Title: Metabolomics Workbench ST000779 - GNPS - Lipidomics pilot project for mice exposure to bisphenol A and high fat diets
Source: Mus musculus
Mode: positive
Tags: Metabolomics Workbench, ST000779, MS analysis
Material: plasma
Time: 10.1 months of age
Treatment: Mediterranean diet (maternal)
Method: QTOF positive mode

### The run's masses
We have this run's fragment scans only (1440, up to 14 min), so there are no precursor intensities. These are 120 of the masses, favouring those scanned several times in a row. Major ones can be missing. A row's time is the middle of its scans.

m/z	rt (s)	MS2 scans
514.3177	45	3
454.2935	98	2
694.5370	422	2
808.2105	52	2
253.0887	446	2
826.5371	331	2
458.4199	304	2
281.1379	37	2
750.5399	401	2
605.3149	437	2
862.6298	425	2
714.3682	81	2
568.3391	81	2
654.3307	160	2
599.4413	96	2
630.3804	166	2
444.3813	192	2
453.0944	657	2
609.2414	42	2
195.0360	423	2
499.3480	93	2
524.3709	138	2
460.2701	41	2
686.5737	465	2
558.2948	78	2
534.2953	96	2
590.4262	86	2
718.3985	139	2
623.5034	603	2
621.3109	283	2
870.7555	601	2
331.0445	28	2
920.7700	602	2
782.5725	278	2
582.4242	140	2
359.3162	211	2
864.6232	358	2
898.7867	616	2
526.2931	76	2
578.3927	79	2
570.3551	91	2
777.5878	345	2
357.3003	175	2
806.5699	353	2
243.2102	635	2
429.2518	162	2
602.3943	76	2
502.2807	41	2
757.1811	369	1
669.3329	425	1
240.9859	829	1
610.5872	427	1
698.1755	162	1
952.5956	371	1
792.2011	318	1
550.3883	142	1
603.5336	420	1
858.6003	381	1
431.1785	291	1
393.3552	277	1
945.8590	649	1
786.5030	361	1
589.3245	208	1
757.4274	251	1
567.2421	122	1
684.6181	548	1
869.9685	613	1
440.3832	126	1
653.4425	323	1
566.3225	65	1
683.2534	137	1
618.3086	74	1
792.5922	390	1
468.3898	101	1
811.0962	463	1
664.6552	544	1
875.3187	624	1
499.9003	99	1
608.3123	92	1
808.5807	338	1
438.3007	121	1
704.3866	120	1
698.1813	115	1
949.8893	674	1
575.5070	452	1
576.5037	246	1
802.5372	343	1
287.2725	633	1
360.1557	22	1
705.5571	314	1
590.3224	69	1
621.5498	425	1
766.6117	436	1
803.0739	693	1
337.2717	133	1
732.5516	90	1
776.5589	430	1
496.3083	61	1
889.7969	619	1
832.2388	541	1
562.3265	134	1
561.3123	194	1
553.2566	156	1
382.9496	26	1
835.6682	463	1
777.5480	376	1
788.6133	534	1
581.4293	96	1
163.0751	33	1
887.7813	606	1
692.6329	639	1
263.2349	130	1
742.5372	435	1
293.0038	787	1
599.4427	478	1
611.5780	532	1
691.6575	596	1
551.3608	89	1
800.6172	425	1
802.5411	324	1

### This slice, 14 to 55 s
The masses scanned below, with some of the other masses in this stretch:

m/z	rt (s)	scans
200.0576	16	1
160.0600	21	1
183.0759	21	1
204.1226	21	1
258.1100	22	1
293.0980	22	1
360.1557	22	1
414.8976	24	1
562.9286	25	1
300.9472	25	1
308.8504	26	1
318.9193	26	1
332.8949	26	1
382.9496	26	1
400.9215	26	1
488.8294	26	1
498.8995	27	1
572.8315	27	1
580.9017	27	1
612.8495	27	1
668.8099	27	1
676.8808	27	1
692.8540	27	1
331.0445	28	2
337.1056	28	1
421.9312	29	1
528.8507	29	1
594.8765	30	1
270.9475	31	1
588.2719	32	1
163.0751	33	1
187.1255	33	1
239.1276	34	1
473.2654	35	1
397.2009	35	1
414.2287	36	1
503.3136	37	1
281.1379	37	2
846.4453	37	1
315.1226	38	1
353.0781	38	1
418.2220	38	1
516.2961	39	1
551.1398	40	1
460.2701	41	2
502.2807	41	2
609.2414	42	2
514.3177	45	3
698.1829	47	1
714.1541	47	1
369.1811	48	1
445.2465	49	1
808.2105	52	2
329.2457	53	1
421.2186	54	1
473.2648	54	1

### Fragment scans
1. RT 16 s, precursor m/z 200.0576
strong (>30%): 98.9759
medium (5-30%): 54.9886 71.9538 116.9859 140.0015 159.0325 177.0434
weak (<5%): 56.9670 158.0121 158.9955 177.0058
Likely calcium adduct ion: CaC7H14NO3+.

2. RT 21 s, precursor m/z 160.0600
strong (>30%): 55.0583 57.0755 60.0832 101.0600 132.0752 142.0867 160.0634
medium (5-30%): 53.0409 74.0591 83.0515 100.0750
Ion formula probably C6H10NO4+. This spectrum alone may not be enough to confirm it.

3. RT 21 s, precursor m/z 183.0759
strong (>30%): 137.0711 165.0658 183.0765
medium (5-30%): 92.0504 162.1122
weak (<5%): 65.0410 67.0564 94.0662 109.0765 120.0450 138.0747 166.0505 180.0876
Ion formula probably C8H11N2O3+.
Peak formulas, by exact mass:
m/z 183.0765 precursor
m/z 165.0658 C8H9N2O2+ (loss of H2O)
m/z 137.0711 C7H9N2O+ (loss of CH2O2)
m/z 109.0765 C6H9N2+ (loss of C2H2O3)
m/z 92.0504 C6H6N+ (loss of C2H5NO3)

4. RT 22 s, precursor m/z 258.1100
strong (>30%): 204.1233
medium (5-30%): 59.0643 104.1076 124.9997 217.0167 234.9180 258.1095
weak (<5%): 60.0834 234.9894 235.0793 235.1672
Ion formula probably C8H21NO6P+. Some main peaks are unassigned, so the spectrum may be mixed.

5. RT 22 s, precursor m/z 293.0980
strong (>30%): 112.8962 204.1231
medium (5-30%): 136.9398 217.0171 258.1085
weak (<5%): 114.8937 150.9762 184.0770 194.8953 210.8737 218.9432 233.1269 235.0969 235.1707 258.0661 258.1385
Likely inorganic or metal-containing ion.

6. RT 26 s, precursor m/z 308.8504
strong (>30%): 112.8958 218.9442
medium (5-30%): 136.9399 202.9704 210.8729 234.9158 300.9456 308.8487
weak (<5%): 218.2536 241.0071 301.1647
Likely inorganic or metal-containing ion.

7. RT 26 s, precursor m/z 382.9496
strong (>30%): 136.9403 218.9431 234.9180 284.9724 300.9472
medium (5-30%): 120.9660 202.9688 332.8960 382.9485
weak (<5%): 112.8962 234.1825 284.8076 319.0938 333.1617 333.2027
Likely inorganic or metal-containing ion.

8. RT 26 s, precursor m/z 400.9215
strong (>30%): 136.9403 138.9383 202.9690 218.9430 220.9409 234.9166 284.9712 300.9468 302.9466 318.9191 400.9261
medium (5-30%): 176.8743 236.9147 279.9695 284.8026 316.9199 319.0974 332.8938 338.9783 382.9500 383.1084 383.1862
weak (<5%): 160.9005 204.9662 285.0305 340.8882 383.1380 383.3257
Likely inorganic or metal-containing ion.

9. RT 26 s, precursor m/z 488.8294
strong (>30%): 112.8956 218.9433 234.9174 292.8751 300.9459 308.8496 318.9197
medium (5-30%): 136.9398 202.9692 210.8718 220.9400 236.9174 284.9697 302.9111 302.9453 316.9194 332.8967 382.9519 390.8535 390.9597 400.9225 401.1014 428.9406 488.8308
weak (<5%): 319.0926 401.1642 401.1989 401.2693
Likely inorganic or metal-containing ion.

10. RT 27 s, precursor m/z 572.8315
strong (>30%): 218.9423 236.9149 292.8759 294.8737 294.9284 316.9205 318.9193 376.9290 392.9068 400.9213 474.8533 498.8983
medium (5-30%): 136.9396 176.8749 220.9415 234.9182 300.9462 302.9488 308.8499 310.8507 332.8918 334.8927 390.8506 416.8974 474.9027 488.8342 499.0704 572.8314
Likely inorganic or metal-containing ion.

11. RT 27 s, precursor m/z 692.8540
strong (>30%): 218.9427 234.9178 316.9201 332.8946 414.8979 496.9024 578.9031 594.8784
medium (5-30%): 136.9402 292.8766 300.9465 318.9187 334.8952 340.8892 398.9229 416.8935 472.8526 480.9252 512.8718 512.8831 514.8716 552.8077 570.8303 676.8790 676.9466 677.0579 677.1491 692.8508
Likely inorganic or metal-containing ion.

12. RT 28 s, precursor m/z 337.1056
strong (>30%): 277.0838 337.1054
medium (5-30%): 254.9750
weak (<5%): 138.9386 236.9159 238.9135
C18H18NaO5+; most likely C18H18O5 as [M+Na]+. No structure assigned.
Peak formulas, by exact mass:
m/z 337.1054 precursor
m/z 277.0838 C16H14NaO3+ (loss of C2H4O2)

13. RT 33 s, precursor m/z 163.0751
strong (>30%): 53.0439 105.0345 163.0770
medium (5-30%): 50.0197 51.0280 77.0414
The ion is C10H11O2+. A better scan would help confirm this.
Peak formulas, by exact mass:
m/z 163.0770 precursor
m/z 105.0345 C7H5O+ (loss of C3H6O)
Structure candidates for C10H10O2 [M+H]+, most likely first:
Allyl benzoate, C=CCOC(=O)c1ccccc1 0.14
2-(oxiran-2-yl)-1-phenylethanone, O=C(CC1CO1)c1ccccc1 0.05
something else 0.81

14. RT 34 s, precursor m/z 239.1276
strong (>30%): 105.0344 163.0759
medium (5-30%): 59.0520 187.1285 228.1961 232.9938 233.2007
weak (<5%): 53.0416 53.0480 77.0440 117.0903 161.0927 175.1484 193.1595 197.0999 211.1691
C13H19O4+; most likely C13H18O4 as [M+H]+. No structure assigned. Class: Benzene and substituted derivatives.
Peak formulas, by exact mass:
m/z 163.0759 C10H11O2+ (loss of C3H8O2)
m/z 105.0344 C7H5O+
Structure candidates for C13H18O4 [M+H]+, most likely first:
1-(2-hydroxypropoxy)propan-2-yl benzoate, CC(O)COCC(C)OC(=O)c1ccccc1 0.09
3-(3-hydroxypropoxy)propyl benzoate, O=C(OCCCOCCCO)c1ccccc1 0.04
something else 0.87

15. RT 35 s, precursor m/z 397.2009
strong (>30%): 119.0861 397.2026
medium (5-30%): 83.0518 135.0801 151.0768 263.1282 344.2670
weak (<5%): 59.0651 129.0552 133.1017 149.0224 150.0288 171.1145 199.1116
The ion is C24H29O5+.
Peak formulas, by exact mass:
m/z 397.2026 precursor
m/z 263.1282 C15H19O4+
m/z 199.1116 C14H15O+
m/z 135.0801 C9H11O+
m/z 133.1017 C10H13+
m/z 119.0861 C9H11+
Structure candidates for C24H30O6 [M+H-H2O]+, most likely first:
Dimethyldibenzylidene sorbitol, Cc1ccc(C2OC3COC(c4ccc(C)c(C)c4)OC3C(C(O)CO)O2)cc1C 0.21
Cc1ccc(C)c(C2OC3COC(c4cc(C)ccc4C)OC3C(C(O)CO)O2)c1 0.07
something else 0.72

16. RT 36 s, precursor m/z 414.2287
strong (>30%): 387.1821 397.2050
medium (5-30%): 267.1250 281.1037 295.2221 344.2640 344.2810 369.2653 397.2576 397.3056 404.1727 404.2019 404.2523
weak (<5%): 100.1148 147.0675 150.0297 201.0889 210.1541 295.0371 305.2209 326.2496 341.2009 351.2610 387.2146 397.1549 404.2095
Ion formula probably C24H32NO5+. Another ion of the same compound would help confirm this.

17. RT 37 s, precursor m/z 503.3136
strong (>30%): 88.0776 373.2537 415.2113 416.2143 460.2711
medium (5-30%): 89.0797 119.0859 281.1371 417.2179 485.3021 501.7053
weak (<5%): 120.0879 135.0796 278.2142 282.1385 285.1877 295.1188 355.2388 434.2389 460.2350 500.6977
Precursor loses H2O to 485.3021. Tentative formulas, best first: C28H43N2O6+ 0.54. Top candidate: [M+H]+ of C28H42N2O6. Assuming C28H43N2O6+: assigned ions: 485.3021 C28H41N2O5+, 460.2711 C26H38NO6+, 415.2113 C24H31O6+, 373.2537 C27H33O+, 281.1371 C15H21O5+, 119.0859 C9H11+.

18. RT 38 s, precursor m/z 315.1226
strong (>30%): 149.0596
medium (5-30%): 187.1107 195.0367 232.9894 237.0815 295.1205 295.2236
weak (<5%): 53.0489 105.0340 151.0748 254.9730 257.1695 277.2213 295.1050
[M+H]+ of C18H18O5; a weak lead is Diethylene glycol dibenzoate, O=C(OCCOCCOC(=O)c1ccccc1)c1ccccc1 or something close to it.
Peak formulas, by exact mass:
m/z 149.0596 C9H9O2+
m/z 105.0340 C7H5O+
Structure candidates for C18H18O5 [M+H]+, most likely first:
Diethylene glycol dibenzoate, O=C(OCCOCCOC(=O)c1ccccc1)c1ccccc1 0.44
something else 0.56

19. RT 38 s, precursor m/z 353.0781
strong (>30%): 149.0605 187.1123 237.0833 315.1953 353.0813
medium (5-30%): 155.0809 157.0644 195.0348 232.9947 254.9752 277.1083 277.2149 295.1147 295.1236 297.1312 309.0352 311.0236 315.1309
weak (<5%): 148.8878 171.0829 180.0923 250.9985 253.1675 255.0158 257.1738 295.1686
Comes out with scan 18, and the two masses fit one molecule, C18H18O5, as [M+H]+ there and [M+K]+ here. The ion is then C18H18KO5+.

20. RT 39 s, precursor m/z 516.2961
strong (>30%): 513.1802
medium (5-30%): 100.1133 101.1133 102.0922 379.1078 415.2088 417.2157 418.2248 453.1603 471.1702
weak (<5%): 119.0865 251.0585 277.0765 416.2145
Fragments with one fitting formula: 102.0922 C5H12NO+, 100.1133 C6H14N+.

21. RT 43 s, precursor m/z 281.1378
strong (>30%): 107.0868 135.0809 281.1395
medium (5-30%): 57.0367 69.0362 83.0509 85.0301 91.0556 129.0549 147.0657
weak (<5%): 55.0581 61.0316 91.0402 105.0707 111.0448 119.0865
The ion is C15H21O5+.
Peak formulas, by exact mass:
m/z 281.1395 precursor
m/z 147.0657 C6H11O4+
m/z 135.0809 C9H11O+
m/z 129.0549 C6H9O3+
m/z 119.0865 C9H11+
m/z 111.0448 C6H7O2+
m/z 107.0868 C8H11+
Structure candidates for C15H22O6 [M+H-H2O]+, most likely first:
Cc1ccc(C2OC(CO)C(O)C(C(O)CO)O2)cc1C 0.27
Cc1ccc(C2OCC(O)C(C(O)C(O)CO)O2)cc1C 0.09
Cc1ccc(C2OCC(O)C(C(O)C(O)CO)O2)c(C)c1 0.07
something else 0.57

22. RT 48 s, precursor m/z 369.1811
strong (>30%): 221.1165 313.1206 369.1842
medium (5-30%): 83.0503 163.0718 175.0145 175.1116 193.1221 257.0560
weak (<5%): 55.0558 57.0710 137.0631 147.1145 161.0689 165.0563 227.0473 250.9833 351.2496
Ion formula probably C21H25N2O4+.
Peak formulas, by exact mass:
m/z 369.1842 precursor
m/z 313.1206 C17H17N2O4+ (loss of C4H8)
m/z 257.0560 C13H9N2O4+
m/z 221.1165 C13H17O3+
m/z 193.1221 C12H17O2+
m/z 175.1116 C12H15O+
m/z 163.0718 C5H11N2O4+
m/z 83.0503 C5H7O+

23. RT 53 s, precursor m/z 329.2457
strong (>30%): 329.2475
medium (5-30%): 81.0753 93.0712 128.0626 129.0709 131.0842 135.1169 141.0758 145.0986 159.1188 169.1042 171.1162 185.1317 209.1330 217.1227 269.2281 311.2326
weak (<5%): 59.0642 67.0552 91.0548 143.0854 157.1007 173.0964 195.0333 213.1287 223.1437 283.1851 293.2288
Ion formula probably C22H33O2+. This spectrum alone may not be enough to confirm it.

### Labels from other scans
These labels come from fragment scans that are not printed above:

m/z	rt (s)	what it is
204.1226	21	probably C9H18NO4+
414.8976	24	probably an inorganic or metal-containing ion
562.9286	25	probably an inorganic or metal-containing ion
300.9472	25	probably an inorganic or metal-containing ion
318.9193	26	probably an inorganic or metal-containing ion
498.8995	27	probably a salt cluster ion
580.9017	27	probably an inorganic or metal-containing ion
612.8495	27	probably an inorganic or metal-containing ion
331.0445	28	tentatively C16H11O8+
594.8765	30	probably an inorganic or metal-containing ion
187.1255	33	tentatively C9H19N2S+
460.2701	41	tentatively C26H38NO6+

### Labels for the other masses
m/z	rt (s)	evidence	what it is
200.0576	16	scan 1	probably a calcium adduct ion
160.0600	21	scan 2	tentatively C6H10NO4+
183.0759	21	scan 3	tentatively C8H11N2O3+
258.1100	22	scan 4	tentatively C8H21NO6P+ (the spectrum may be mixed)
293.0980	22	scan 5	probably an inorganic or metal-containing ion
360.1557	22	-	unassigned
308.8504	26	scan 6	probably an inorganic or metal-containing ion
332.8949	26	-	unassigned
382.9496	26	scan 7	probably an inorganic or metal-containing ion
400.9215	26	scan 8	probably an inorganic or metal-containing ion
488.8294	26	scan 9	probably an inorganic or metal-containing ion
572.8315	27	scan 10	probably an inorganic or metal-containing ion
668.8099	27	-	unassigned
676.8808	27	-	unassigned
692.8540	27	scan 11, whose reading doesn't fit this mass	unassigned
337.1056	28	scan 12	probably C18H18O5 [M+Na]+
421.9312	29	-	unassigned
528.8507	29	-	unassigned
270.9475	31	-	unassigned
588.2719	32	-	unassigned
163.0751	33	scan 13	probably C10H11O2+
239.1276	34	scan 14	probably C13H18O4 [M+H]+
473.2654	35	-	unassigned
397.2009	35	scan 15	C24H29O5+
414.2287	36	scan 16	tentatively C24H32NO5+
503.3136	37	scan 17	unassigned
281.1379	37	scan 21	C15H21O5+
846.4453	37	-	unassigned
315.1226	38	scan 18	tentatively Diethylene glycol dibenzoate or an isomer, C18H18O5 [M+H]+, usually a lab contaminant
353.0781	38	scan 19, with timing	probably [M+K]+ of the molecule that gives 315.1226 (tentatively Diethylene glycol dibenzoate or an isomer), usually a lab contaminant
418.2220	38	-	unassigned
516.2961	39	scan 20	unassigned
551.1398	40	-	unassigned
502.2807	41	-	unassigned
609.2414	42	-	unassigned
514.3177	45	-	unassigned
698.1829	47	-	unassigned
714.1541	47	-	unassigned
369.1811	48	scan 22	tentatively C21H25N2O4+
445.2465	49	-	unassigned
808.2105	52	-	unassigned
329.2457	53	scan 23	tentatively C22H33O2+
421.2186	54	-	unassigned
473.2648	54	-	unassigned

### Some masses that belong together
- At 38 s, 2 masses probably come from one molecule, tentatively Diethylene glycol dibenzoate or an isomer (C18H18O5), usually a lab contaminant: 315.1226 [M+H]+ and 353.0781 [M+K]+.